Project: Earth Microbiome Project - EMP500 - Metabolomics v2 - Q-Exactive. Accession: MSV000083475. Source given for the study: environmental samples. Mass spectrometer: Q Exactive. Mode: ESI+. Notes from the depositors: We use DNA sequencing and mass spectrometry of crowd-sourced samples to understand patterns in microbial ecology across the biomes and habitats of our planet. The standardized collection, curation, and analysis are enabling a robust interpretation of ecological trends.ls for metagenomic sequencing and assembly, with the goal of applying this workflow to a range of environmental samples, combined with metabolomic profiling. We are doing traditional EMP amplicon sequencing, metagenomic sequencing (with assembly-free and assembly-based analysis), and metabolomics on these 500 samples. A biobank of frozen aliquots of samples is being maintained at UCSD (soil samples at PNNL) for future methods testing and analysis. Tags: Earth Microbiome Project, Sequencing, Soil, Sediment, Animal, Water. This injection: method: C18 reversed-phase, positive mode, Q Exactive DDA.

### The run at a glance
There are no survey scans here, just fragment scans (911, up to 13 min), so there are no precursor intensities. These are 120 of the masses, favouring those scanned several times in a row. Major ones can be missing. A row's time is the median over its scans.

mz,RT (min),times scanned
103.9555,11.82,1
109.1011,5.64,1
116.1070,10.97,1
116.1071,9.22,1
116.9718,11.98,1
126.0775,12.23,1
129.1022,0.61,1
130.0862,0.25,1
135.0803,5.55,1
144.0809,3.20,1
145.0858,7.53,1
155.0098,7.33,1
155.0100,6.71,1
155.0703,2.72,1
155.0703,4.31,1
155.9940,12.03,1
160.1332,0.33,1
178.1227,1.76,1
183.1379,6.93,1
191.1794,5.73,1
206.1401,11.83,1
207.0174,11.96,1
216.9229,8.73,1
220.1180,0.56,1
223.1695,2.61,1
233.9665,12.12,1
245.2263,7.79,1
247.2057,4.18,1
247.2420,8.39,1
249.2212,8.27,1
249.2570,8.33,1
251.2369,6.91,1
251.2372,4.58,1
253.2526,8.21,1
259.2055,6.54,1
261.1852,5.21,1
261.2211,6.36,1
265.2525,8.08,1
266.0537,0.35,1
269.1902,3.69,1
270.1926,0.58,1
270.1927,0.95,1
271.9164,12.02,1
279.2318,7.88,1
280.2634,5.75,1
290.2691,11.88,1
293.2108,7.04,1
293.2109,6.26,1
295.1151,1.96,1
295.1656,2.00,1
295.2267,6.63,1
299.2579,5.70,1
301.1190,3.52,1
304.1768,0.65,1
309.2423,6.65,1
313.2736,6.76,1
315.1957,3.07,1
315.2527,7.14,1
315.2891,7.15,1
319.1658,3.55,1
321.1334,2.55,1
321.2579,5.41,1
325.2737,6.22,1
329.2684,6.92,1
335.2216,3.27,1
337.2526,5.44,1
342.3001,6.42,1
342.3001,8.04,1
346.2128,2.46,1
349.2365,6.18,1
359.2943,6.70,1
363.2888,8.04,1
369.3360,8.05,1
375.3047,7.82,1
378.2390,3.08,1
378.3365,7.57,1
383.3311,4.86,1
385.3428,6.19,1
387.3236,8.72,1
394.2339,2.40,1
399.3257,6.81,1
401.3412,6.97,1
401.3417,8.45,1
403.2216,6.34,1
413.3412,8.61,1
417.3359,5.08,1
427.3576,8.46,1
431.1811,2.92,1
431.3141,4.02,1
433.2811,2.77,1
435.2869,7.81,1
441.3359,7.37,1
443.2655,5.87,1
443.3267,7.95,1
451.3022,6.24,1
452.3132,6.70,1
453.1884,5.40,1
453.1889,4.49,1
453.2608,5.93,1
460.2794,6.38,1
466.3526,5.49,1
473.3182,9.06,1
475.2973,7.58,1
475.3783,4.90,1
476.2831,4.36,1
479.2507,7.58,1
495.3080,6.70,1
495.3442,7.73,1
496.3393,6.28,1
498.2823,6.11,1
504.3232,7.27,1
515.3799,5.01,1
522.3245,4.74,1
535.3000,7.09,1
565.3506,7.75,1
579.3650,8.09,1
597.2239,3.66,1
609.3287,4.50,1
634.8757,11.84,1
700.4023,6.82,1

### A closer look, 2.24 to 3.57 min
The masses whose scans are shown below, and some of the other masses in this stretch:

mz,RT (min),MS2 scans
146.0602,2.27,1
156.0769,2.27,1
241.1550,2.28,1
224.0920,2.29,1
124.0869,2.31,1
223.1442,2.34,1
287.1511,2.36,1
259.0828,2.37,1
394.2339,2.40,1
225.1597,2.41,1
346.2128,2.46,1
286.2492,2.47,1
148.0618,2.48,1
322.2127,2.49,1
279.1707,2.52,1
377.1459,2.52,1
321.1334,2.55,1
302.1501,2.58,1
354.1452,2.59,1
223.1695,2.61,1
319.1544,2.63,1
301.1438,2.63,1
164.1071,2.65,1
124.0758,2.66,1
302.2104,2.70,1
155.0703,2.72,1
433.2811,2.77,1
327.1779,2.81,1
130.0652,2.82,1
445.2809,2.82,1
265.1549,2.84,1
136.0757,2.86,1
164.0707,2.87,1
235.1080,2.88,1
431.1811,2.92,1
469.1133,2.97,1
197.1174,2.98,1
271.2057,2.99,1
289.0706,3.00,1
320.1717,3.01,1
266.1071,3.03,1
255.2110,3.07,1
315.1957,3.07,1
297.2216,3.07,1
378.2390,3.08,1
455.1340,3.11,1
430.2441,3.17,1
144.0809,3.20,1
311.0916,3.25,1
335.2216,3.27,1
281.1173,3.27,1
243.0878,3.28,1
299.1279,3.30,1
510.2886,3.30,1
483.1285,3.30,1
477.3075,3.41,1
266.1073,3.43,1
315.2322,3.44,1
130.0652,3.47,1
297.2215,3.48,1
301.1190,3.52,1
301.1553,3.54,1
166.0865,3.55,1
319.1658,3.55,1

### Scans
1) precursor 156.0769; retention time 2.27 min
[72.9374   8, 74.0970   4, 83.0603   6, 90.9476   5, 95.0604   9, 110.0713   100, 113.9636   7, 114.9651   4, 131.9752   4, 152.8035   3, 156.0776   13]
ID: [M+H]+ of C6H9N3O2: histidine, NC(Cc1c[nH]cn1)C(=O)O. Confidence 0.90. Likely class: Carboxylic acids and derivatives.
Assigned peaks:
156.0776: precursor
110.0713: C5H8N3+ histidine immonium
95.0604: C5H7N2+ (loss of CH3NO2)
83.0603: C4H7N2+ (loss of C2H3NO2)
Ranked candidates for C6H9N3O2 [M+H]+:
histidine, NC(Cc1c[nH]cn1)C(=O)O 0.90
other 0.10

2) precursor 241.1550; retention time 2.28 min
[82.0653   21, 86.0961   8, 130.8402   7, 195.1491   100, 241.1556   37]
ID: Tentative composition C12H21N2O3+. Confidence 0.90.
Assigned peaks:
241.1556: precursor
195.1491: C11H19N2O+ (loss of CH2O2)
86.0961: C5H12N+ (loss of C7H9NO3)
82.0653: C5H8N+ (loss of C7H13NO3)

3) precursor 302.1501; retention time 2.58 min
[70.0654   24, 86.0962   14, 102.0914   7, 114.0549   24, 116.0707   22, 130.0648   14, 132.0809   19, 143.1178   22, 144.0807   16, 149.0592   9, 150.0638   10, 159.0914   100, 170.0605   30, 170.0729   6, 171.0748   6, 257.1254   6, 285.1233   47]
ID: Level 3: C16H19N3O3 | [M+H]+ | trp-pro or isomer | NC(Cc1c[nH]c2ccccc12)C(=O)N1CCCC1C(=O)O.
Assigned peaks:
285.1233: C16H17N2O3+ (loss of NH3)
170.0605: C11H8NO+ (loss of C5H12N2O2)
159.0914: C10H11N2+ (loss of C6H9NO3)
144.0807: C10H10N+ (loss of C6H10N2O3)
132.0809: C9H10N+ (loss of C7H10N2O3)

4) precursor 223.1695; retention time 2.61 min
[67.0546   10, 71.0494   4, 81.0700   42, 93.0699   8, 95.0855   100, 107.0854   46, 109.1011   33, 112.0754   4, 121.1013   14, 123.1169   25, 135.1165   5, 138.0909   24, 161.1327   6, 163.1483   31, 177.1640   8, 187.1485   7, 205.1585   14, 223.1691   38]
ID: Ion formula C14H23O2+; adduct and structure open. Confidence 0.99.
Assigned peaks:
223.1691: precursor
205.1585: C14H21O+ (loss of H2O)
187.1485: C14H19+ (loss of 2 H2O)
177.1640: C13H21+ (loss of CH2O2)
163.1483: C12H19+ (loss of C2H4O2)
161.1327: C12H17+ (loss of C2H6O2)
135.1165: C10H15+ (loss of C4H8O2)
123.1169: C9H15+ (loss of C5H8O2)
121.1013: C9H13+ (loss of C5H10O2)
109.1011: C8H13+ (loss of C6H10O2)
107.0854: C8H11+ (loss of C6H12O2)
95.0855: C7H11+ (loss of C7H12O2)
93.0699: C7H9+ (loss of C7H14O2)
81.0700: C6H9+ (loss of C8H14O2)
71.0494: C4H7O+ (loss of C10H16O)
67.0546: C5H7+ (loss of C9H16O2)

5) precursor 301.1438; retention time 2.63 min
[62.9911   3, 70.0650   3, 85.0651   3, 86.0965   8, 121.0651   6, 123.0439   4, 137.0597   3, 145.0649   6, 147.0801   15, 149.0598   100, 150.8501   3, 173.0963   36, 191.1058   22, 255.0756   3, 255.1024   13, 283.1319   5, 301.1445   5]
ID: Ion formula C18H21O4+; adduct and structure open. Confidence 0.99.
Assigned peaks:
301.1445: precursor
283.1319: C18H19O3+ (loss of H2O)
255.1024: C16H15O3+ (loss of C2H6O)
191.1058: C12H15O2+ (loss of C6H6O2)
173.0963: C12H13O+ (loss of C6H8O3)
149.0598: C9H9O2+ (loss of C9H12O2)
147.0801: C10H11O+ (loss of C8H10O3)
145.0649: C10H9O+ (loss of C8H12O3)
121.0651: C8H9O+ (loss of C10H12O3)

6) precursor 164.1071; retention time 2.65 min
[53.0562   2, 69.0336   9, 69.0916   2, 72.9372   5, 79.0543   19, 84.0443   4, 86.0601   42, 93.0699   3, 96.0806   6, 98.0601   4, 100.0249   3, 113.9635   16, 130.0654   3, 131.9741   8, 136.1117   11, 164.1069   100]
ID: Ion formula C10H14NO+; adduct and structure open. Confidence 0.99.
Assigned peaks:
164.1069: precursor
136.1117: C9H14N+ (loss of CO)
130.0654: C9H8N+
98.0601: C5H8NO+ (loss of C5H6)
96.0806: C6H10N+ (loss of C4H4O)
93.0699: C7H9+ (loss of C3H5NO)
86.0601: C4H8NO+ (loss of C6H6)
84.0443: C4H6NO+ (loss of C6H8)
79.0543: C6H7+ (loss of C4H7NO)
69.0336: C4H5O+ (loss of C6H9N)

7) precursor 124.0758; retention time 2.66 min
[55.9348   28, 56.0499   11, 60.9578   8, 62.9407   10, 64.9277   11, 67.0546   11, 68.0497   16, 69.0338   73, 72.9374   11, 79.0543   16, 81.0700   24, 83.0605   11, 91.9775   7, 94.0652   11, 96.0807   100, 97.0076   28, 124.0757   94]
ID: Ion formula C7H10NO+; adduct and structure open. Confidence 1.00.
Assigned peaks:
124.0757: precursor
96.0807: C6H10N+ (loss of CO)
94.0652: C6H8N+ (loss of CH2O)
81.0700: C6H9+ (loss of HNCO)
79.0543: C6H7+ (loss of CH3NO)
69.0338: C4H5O+ (loss of C3H5N)
68.0497: C4H6N+ (loss of C3H4O)
67.0546: C5H7+ (loss of C2H3NO)
56.0499: C3H6N+ (loss of C4H4O)

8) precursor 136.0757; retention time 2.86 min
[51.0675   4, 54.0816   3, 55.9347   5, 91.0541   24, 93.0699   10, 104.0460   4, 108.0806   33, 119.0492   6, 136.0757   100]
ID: Ion formula C8H10NO+; adduct and structure open. Confidence 1.00.
Assigned peaks:
136.0757: precursor
119.0492: C8H7O+ (loss of NH3)
108.0806: C7H10N+ (loss of CO)
93.0699: C7H9+ (loss of HNCO)
91.0541: C7H7+ (loss of CH3NO)

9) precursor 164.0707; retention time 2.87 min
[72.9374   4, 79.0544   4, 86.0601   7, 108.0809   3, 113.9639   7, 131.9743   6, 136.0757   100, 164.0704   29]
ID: Ion formula C9H10NO2+; adduct and structure open. Confidence 0.98.
Assigned peaks:
164.0704: precursor
136.0757: C8H10NO+ (loss of CO)
Ranked candidates for C9H11NO3 [M+H-H2O]+:
Tyrosine, NC(Cc1ccc(O)cc1)C(=O)O 0.15
2-(2-imino-6-oxocyclohexylidene)propanoic acid, CC(C(=O)O)=C1C(=N)CCCC1=O 0.05
CC(=O)c1c(CO)cnc(C)c1O 0.04
3-Hydroxyphenylalanine, NC(Cc1cccc(O)c1)C(=O)O 0.03
other 0.73

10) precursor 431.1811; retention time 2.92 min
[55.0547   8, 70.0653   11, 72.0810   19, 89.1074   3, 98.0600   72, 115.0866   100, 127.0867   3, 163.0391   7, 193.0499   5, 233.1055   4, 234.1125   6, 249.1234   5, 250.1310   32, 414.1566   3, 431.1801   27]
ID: Tentative composition C22H27N2O7+. Confidence 0.59.
Assigned peaks:
431.1801: precursor
250.1310: C13H18N2O3+•
249.1234: C13H17N2O3+ (loss of C9H10O4)
234.1125: C13H16NO3+ (loss of C9H11NO4)
193.0499: C10H9O4+
163.0391: C9H7O3+
115.0866: C5H11N2O+
98.0600: C5H8NO+
72.0810: C4H10N+
70.0653: C4H8N+
55.0547: C4H7+

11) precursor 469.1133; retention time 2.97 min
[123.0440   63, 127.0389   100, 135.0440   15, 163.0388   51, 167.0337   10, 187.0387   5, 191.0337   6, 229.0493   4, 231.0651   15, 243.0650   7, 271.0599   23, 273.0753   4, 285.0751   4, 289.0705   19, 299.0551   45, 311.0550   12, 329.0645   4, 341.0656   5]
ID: Likely formula C24H20O10 ([M+H]+, ion C24H21O10+). Confidence 0.92.
Assigned peaks:
341.0656: C18H13O7+ (loss of C6H8O3)
329.0645: C17H13O7+ (loss of C7H8O3)
311.0550: C17H11O6+ (loss of C7H10O4)
299.0551: C16H11O6+ (loss of C8H10O4)
289.0705: C15H13O6+ (loss of C9H8O4)
273.0753: C15H13O5+ (loss of C9H8O5)
271.0599: C15H11O5+ (loss of C9H10O5)
243.0650: C14H11O4+
231.0651: C13H11O4+
191.0337: C10H7O4+
187.0387: C11H7O3+
167.0337: C8H7O4+
163.0388: C9H7O3+
135.0440: C8H7O2+
127.0389: C6H7O3+
123.0440: C7H7O2+

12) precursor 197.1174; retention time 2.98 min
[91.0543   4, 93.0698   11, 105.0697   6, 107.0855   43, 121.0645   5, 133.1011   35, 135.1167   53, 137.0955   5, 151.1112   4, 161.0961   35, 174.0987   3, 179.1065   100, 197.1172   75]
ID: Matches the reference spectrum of Loliolide. Formula C11H16O3, ion [M+H]+, structure C12(C)CC(O)CC(C)(C)C1=CC(=O)O2.
Assigned peaks:
197.1172: precursor
179.1065: C11H15O2+ (loss of H2O)
161.0961: C11H13O+ (loss of 2 H2O)
151.1112: C10H15O+ (loss of CH2O2)
137.0955: C9H13O+ (loss of C2H4O2)
135.1167: C10H15+ (loss of CH2O3)
133.1011: C10H13+ (loss of CH2O2 + H2O)
121.0645: C8H9O+ (loss of C3H8O2)
107.0855: C8H11+ (loss of C3H6O3)
105.0697: C8H9+ (loss of C3H8O3)
93.0698: C7H9+ (loss of C4H8O3)
91.0543: C7H7+ (loss of C4H10O3)

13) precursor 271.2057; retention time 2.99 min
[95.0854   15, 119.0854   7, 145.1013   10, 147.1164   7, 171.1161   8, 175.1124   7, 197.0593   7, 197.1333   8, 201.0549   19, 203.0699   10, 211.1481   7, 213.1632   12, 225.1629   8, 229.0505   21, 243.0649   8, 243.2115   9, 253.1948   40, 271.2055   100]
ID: Ion formula C19H27O+; adduct and structure open. Confidence 1.00.
Assigned peaks:
271.2055: precursor
253.1948: C19H25+ (loss of H2O)
243.2115: C18H27+ (loss of CO)
225.1629: C17H21+ (loss of C2H6O)
213.1632: C16H21+ (loss of C3H6O)
211.1481: C16H19+ (loss of C3H8O)
197.1333: C15H17+ (loss of C4H10O)
175.1124: C12H15O+ (loss of C7H12)
171.1161: C13H15+ (loss of C6H12O)
147.1164: C11H15+ (loss of C8H12O)
145.1013: C11H13+ (loss of C8H14O)
119.0854: C9H11+ (loss of C10H16O)
95.0854: C7H11+ (loss of C12H16O)

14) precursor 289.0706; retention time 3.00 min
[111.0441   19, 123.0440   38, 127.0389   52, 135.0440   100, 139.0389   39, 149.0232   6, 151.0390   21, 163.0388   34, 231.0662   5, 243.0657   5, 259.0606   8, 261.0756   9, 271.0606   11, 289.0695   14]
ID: Ion formula C15H13O6+; adduct and structure open. Confidence 1.00.
Assigned peaks:
289.0695: precursor
271.0606: C15H11O5+ (loss of H2O)
261.0756: C14H13O5+ (loss of CO)
259.0606: C14H11O5+ (loss of CH2O)
243.0657: C14H11O4+ (loss of CH2O2)
163.0388: C9H7O3+ (loss of C6H6O3)
151.0390: C8H7O3+ (loss of C7H6O3)
149.0232: C8H5O3+ (loss of C7H8O3)
139.0389: C7H7O3+ (loss of C8H6O3)
135.0440: C8H7O2+ (loss of C7H6O4)
127.0389: C6H7O3+ (loss of C9H6O3)
123.0440: C7H7O2+ (loss of C8H6O4)
111.0441: C6H7O2+ (loss of C9H6O4)

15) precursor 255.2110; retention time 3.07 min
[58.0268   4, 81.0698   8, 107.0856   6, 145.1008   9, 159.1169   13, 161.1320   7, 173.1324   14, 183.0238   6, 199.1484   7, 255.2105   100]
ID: Ion formula C19H27+; adduct and structure open. Confidence 1.00.
Assigned peaks:
255.2105: precursor
199.1484: C15H19+ (loss of C4H8)
173.1324: C13H17+ (loss of C6H10)
161.1320: C12H17+ (loss of C7H10)
159.1169: C12H15+ (loss of C7H12)
145.1008: C11H13+ (loss of C8H14)
107.0856: C8H11+ (loss of C11H16)
81.0698: C6H9+ (loss of C13H18)

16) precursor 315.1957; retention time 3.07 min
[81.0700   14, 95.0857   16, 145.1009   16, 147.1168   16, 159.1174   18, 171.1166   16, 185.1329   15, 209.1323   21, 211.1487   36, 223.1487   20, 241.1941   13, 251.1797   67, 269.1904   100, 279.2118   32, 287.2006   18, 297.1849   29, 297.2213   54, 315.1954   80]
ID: Ion formula C20H27O3+; adduct and structure open. Confidence 1.00.
Assigned peaks:
315.1954: precursor
297.1849: C20H25O2+ (loss of H2O)
287.2006: C19H27O2+ (loss of CO)
269.1904: C19H25O+ (loss of CH2O2)
251.1797: C19H23+ (loss of CH2O2 + H2O)
241.1941: C18H25+ (loss of C2H2O3)
223.1487: C17H19+ (loss of C3H8O3)
211.1487: C16H19+ (loss of C4H8O3)
209.1323: C16H17+ (loss of C4H10O3)
185.1329: C14H17+ (loss of C6H10O3)
171.1166: C13H15+ (loss of C7H12O3)
159.1174: C12H15+ (loss of C8H12O3)
147.1168: C11H15+ (loss of C9H12O3)
145.1009: C11H13+ (loss of C9H14O3)
95.0857: C7H11+
81.0700: C6H9+

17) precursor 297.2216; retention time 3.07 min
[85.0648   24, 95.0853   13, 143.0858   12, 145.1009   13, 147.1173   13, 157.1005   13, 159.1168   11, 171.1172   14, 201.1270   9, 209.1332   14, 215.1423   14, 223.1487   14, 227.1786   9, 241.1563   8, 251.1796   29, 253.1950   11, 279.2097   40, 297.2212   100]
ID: Ion formula C21H29O+; adduct and structure open. Confidence 1.00.
Assigned peaks:
297.2212: precursor
279.2097: C21H27+ (loss of H2O)
253.1950: C19H25+ (loss of C2H4O)
251.1796: C19H23+ (loss of C2H6O)
227.1786: C17H23+ (loss of C4H6O)
223.1487: C17H19+ (loss of C4H10O)
215.1423: C15H19O+ (loss of C6H10)
209.1332: C16H17+ (loss of C5H12O)
201.1270: C14H17O+ (loss of C7H12)
171.1172: C13H15+ (loss of C8H14O)
159.1168: C12H15+ (loss of C9H14O)
157.1005: C12H13+ (loss of C9H16O)
147.1173: C11H15+ (loss of C10H14O)
145.1009: C11H13+ (loss of C10H16O)
143.0858: C11H11+ (loss of C10H18O)
95.0853: C7H11+
85.0648: C5H9O+

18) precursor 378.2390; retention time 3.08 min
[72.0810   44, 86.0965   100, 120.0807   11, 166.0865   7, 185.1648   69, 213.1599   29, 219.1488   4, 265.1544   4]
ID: Likely formula C20H31N3O4 ([M+H]+, ion C20H32N3O4+). Confidence 1.00. Likely class: Polypeptides.
Assigned peaks:
265.1544: C14H21N2O3+ (loss of C6H11NO)
213.1599: C11H21N2O2+ (loss of C9H11NO2)
185.1648: C10H21N2O+ (loss of C10H11NO3)
166.0865: C9H12NO2+
120.0807: C8H10N+
86.0965: C5H12N+
72.0810: C4H10N+
Ranked candidates for C20H31N3O4 [M+H]+:
Ile-Val-Phe, CCC(C)C(N)C(=O)NC(C(=O)NC(Cc1ccccc1)C(=O)O)C(C)C 0.44
Leu-Val-Phe, CC(C)CC(N)C(=O)NC(C(=O)NC(Cc1ccccc1)C(=O)O)C(C)C 0.04
Val-Ile-Phe, CCC(C)C(NC(=O)C(N)C(C)C)C(=O)NC(Cc1ccccc1)C(=O)O 0.03
other 0.49

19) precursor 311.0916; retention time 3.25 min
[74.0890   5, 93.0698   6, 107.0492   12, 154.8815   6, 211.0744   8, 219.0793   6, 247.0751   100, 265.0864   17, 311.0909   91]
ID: Ion formula C18H15O5+; adduct and structure open. Confidence 1.00.
Assigned peaks:
311.0909: precursor
265.0864: C17H13O3+ (loss of CH2O2)
247.0751: C17H11O2+ (loss of CH2O2 + H2O)
211.0744: C14H11O2+ (loss of C4H4O3)
107.0492: C7H7O+
93.0698: C7H9+

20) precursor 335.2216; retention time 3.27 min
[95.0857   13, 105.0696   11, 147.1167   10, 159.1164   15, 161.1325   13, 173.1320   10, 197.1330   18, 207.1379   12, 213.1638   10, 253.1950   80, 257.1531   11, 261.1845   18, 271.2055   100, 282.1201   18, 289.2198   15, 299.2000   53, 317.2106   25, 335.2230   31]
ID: Ion formula C20H31O4+; adduct and structure open. Confidence 0.99.
Assigned peaks:
335.2230: precursor
317.2106: C20H29O3+ (loss of H2O)
299.2000: C20H27O2+ (loss of 2 H2O)
271.2055: C19H27O+ (loss of CH2O2 + H2O)
261.1845: C17H25O2+ (loss of C3H6O2)
257.1531: C17H21O2+
253.1950: C19H25+
213.1638: C16H21+ (loss of C4H10O4)
207.1379: C13H19O2+ (loss of C7H12O2)
173.1320: C13H17+ (loss of C7H14O4)
161.1325: C12H17+ (loss of C8H14O4)
159.1164: C12H15+ (loss of C8H16O4)
147.1167: C11H15+ (loss of C9H16O4)
105.0696: C8H9+
95.0857: C7H11+

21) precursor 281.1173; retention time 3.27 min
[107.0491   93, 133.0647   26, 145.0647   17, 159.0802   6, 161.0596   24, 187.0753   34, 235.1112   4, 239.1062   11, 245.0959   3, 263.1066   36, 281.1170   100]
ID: Ion formula C18H17O3+; adduct and structure open. Confidence 1.00.
Assigned peaks:
281.1170: precursor
263.1066: C18H15O2+ (loss of H2O)
239.1062: C16H15O2+ (loss of C2H2O)
235.1112: C17H15O+ (loss of CH2O2)
187.0753: C12H11O2+ (loss of C6H6O)
161.0596: C10H9O2+ (loss of C8H8O)
159.0802: C11H11O+ (loss of C7H6O2)
145.0647: C10H9O+ (loss of C8H8O2)
133.0647: C9H9O+ (loss of C9H8O2)
107.0491: C7H7O+ (loss of C11H10O2)

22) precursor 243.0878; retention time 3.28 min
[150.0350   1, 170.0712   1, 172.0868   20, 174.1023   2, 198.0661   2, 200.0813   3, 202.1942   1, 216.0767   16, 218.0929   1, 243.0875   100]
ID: [M+H]+ of C12H10N4O2: lumichrome, Cc1cc2nc3[nH]c(=O)[nH]c(=O)c3nc2cc1C. Confidence 0.95.
Assigned peaks:
243.0875: precursor
216.0767: C11H10N3O2+ (loss of HCN)
200.0813: C11H10N3O+ (loss of HNCO)
198.0661: C11H8N3O+ (loss of CH3NO)
172.0868: C10H10N3+ (loss of C2HNO2)
Ranked candidates for C12H10N4O2 [M+H]+:
lumichrome, Cc1cc2nc3[nH]c(=O)[nH]c(=O)c3nc2cc1C 0.95
other 0.05

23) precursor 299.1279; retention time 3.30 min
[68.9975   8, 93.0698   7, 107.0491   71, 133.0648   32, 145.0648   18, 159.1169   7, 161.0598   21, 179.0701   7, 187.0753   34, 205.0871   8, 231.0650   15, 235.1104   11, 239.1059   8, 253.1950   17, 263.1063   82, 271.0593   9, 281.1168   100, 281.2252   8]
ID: [M+H]+ of C18H18O4. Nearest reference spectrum Enterolactone, Oc1cccc(CC2C(=O)OCC2Cc2cccc(O)c2)c1; the fit is partial, so an isomer is as likely.
Assigned peaks:
281.1168: C18H17O3+ (loss of H2O)
263.1063: C18H15O2+ (loss of 2 H2O)
239.1059: C16H15O2+ (loss of C2H4O2)
187.0753: C12H11O2+ (loss of C6H8O2)
179.0701: C10H11O3+ (loss of C8H8O)
161.0598: C10H9O2+ (loss of C8H10O2)
145.0648: C10H9O+ (loss of C8H10O3)
133.0648: C9H9O+ (loss of C9H10O3)
107.0491: C7H7O+ (loss of C11H12O3)

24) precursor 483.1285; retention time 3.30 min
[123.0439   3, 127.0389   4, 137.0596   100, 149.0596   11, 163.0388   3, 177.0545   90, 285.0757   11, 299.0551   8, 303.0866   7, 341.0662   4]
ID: Likely formula C25H22O10 ([M+H]+, ion C25H23O10+). Confidence 0.96.
Assigned peaks:
341.0662: C18H13O7+ (loss of C7H10O3)
303.0866: C16H15O6+ (loss of C9H8O4)
299.0551: C16H11O6+ (loss of C9H12O4)
285.0757: C16H13O5+ (loss of C9H10O5)
177.0545: C10H9O3+
149.0596: C9H9O2+
137.0596: C8H9O2+

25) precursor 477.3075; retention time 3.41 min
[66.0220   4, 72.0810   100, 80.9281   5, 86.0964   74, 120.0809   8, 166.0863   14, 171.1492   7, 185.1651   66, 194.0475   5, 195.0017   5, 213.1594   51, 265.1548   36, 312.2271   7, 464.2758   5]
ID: Likely formula C25H40N4O5 ([M+H]+, ion C25H41N4O5+). Confidence 0.99.
Assigned peaks:
312.2271: C16H30N3O3+ (loss of C9H11NO2)
265.1548: C14H21N2O3+
213.1594: C11H21N2O2+
185.1651: C10H21N2O+
171.1492: C9H19N2O+
166.0863: C9H12NO2+
120.0809: C8H10N+
86.0964: C5H12N+
72.0810: C4H10N+
Ranked candidates for C25H40N4O5 [M+H]+:
CCC(C)C(N)C(=O)NC(C(=O)NC(C(=O)NC(Cc1ccccc1)C(=O)O)C(C)C)C(C)C (in silico) 0.19
CC(C)CC(N)C(=O)NC(C(=O)NC(C(=O)NC(Cc1ccccc1)C(=O)O)C(C)C)C(C)C (in silico) 0.03
other 0.78

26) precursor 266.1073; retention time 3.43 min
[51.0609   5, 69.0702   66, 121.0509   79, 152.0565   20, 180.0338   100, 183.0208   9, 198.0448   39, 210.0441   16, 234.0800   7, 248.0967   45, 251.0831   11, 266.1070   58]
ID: Likely formula C11H15N5OS ([M+H]+, ion C11H16N5OS+). Confidence 0.94.
Assigned peaks:
266.1070: precursor
251.0831: C10H13N5OS+•
248.0967: C11H14N5S+ (loss of H2O)
234.0800: C10H12N5S+ (loss of CH4O)
210.0441: C7H8N5OS+ (loss of C4H8)
198.0448: C6H8N5OS+ (loss of C5H8)
180.0338: C6H6N5S+ (loss of C5H10O)
152.0565: C5H6N5O+ (loss of C6H10S)
121.0509: C5H5N4+ (loss of C6H11NOS)
69.0702: C5H9+ (loss of C6H7N5OS)
Ranked candidates for C11H15N5OS [M+H]+:
CC(C)=CCNc1nc(S(C)=O)nc2nc[nH]c12 (in silico) 0.21
other 0.79

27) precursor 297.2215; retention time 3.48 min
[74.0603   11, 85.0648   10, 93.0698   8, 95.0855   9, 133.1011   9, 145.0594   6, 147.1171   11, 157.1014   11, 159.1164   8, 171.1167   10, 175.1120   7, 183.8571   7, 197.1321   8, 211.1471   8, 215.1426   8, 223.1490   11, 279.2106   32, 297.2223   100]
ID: Ion formula C21H29O+; adduct and structure open. Confidence 0.99.
Assigned peaks:
297.2223: precursor
279.2106: C21H27+ (loss of H2O)
223.1490: C17H19+ (loss of C4H10O)
215.1426: C15H19O+ (loss of C6H10)
197.1321: C15H17+ (loss of C6H12O)
175.1120: C12H15O+ (loss of C9H14)
171.1167: C13H15+ (loss of C8H14O)
159.1164: C12H15+ (loss of C9H14O)
157.1014: C12H13+ (loss of C9H16O)
147.1171: C11H15+ (loss of C10H14O)
133.1011: C10H13+ (loss of C11H16O)
95.0855: C7H11+
93.0698: C7H9+
85.0648: C5H9O+
Ranked candidates:
7-Dehydropregnenolone, CC(=O)C1CCC2C3=CC=C4CC(O)CCC4(C)C3CCC12C as [M+H-H2O]+ 0.29
CC(=O)C1CCC2C3=CC=C4CCCCC4(C)C3=CCC12C as [M+H]+ 0.10
other 0.61

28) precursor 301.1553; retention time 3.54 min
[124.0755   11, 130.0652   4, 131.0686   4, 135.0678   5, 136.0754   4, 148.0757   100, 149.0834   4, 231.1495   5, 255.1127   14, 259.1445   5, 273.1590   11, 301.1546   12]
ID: Ion formula C17H21N2O3+; adduct and structure open. Confidence 1.00.
Assigned peaks:
301.1546: precursor
273.1590: C16H21N2O2+ (loss of CO)
259.1445: C15H19N2O2+ (loss of C2H2O)
255.1127: C15H15N2O2+ (loss of C2H6O)
231.1495: C14H19N2O+ (loss of C3H2O2)
148.0757: C9H10NO+ (loss of C8H11NO2)
124.0755: C7H10NO+ (loss of C10H11NO2)

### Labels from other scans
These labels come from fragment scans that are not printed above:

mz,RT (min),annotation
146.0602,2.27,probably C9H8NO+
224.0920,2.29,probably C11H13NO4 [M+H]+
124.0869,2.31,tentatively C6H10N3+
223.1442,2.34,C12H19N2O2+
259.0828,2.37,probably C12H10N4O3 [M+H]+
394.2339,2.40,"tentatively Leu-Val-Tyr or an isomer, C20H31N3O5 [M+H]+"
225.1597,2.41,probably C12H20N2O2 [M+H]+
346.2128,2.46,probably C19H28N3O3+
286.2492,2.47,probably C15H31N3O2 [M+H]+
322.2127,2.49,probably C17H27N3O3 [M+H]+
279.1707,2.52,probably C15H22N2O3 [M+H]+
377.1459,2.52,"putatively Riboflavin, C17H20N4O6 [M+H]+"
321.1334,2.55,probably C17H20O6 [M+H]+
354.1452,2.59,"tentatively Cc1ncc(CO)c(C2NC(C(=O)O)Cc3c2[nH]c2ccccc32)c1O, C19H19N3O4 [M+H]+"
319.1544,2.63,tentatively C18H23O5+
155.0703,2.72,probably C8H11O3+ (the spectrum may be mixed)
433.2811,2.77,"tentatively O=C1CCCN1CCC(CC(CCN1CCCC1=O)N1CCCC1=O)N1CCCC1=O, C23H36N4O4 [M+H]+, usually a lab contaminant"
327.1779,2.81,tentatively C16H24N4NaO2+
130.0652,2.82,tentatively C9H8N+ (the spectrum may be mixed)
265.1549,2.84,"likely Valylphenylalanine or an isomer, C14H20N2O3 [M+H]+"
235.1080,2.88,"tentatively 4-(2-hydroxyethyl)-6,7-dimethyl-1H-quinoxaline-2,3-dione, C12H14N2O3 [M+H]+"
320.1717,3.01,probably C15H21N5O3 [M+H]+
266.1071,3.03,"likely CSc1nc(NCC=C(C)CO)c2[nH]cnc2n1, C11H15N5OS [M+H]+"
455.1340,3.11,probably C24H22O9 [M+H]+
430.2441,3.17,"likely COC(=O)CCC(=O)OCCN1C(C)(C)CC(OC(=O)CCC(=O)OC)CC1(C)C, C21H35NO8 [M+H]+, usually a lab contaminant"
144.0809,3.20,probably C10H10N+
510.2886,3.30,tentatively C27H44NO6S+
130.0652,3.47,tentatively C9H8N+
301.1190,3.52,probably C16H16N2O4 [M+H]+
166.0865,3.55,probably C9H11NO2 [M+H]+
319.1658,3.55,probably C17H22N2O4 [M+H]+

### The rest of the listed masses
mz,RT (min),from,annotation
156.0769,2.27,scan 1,"histidine, C6H9N3O2 [M+H]+"
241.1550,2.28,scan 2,tentatively C12H21N2O3+
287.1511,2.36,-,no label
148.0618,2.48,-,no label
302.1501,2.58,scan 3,"tentatively trp-pro or an isomer, C16H19N3O3 [M+H]+"
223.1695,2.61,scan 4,C14H23O2+
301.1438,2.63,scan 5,C18H21O4+
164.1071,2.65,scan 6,C10H14NO+
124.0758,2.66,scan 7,C7H10NO+
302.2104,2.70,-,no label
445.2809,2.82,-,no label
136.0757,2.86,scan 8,C8H10NO+
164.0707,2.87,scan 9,C9H10NO2+
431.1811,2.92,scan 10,tentatively C22H27N2O7+
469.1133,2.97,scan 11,probably C24H20O10 [M+H]+
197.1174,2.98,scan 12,"putatively Loliolide, C11H16O3 [M+H]+"
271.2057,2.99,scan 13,C19H27O+
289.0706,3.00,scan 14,C15H13O6+
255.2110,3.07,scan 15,C19H27+
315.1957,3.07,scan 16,C20H27O3+
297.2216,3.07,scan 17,C21H29O+
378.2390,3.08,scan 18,probably C20H31N3O4 [M+H]+
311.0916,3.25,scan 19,C18H15O5+
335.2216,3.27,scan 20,C20H31O4+
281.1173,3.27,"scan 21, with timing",probably [M+H-H2O]+ of the molecule that gives 299.1279 (tentatively Enterolactone or an isomer)
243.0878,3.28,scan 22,"lumichrome, C12H10N4O2 [M+H]+"
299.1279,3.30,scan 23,"tentatively Enterolactone or an isomer, C18H18O4 [M+H]+"
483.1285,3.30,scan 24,probably C25H22O10 [M+H]+
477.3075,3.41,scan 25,probably C25H40N4O5 [M+H]+
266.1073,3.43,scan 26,probably C11H15N5OS [M+H]+
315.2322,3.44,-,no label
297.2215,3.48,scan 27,C21H29O+
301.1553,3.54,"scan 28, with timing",probably [M+H-H2O]+ of the molecule that gives 319.1658 (C17H22N2O4)

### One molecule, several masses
- At 3.30 min, 2 masses probably come from one molecule, tentatively Enterolactone or an isomer (C18H18O4): 299.1279 [M+H]+ and 281.1173 [M+H-H2O]+.
- At 3.55 min, 2 masses probably come from one molecule, C17H22N2O4: 319.1658 [M+H]+ and 301.1553 [M+H-H2O]+.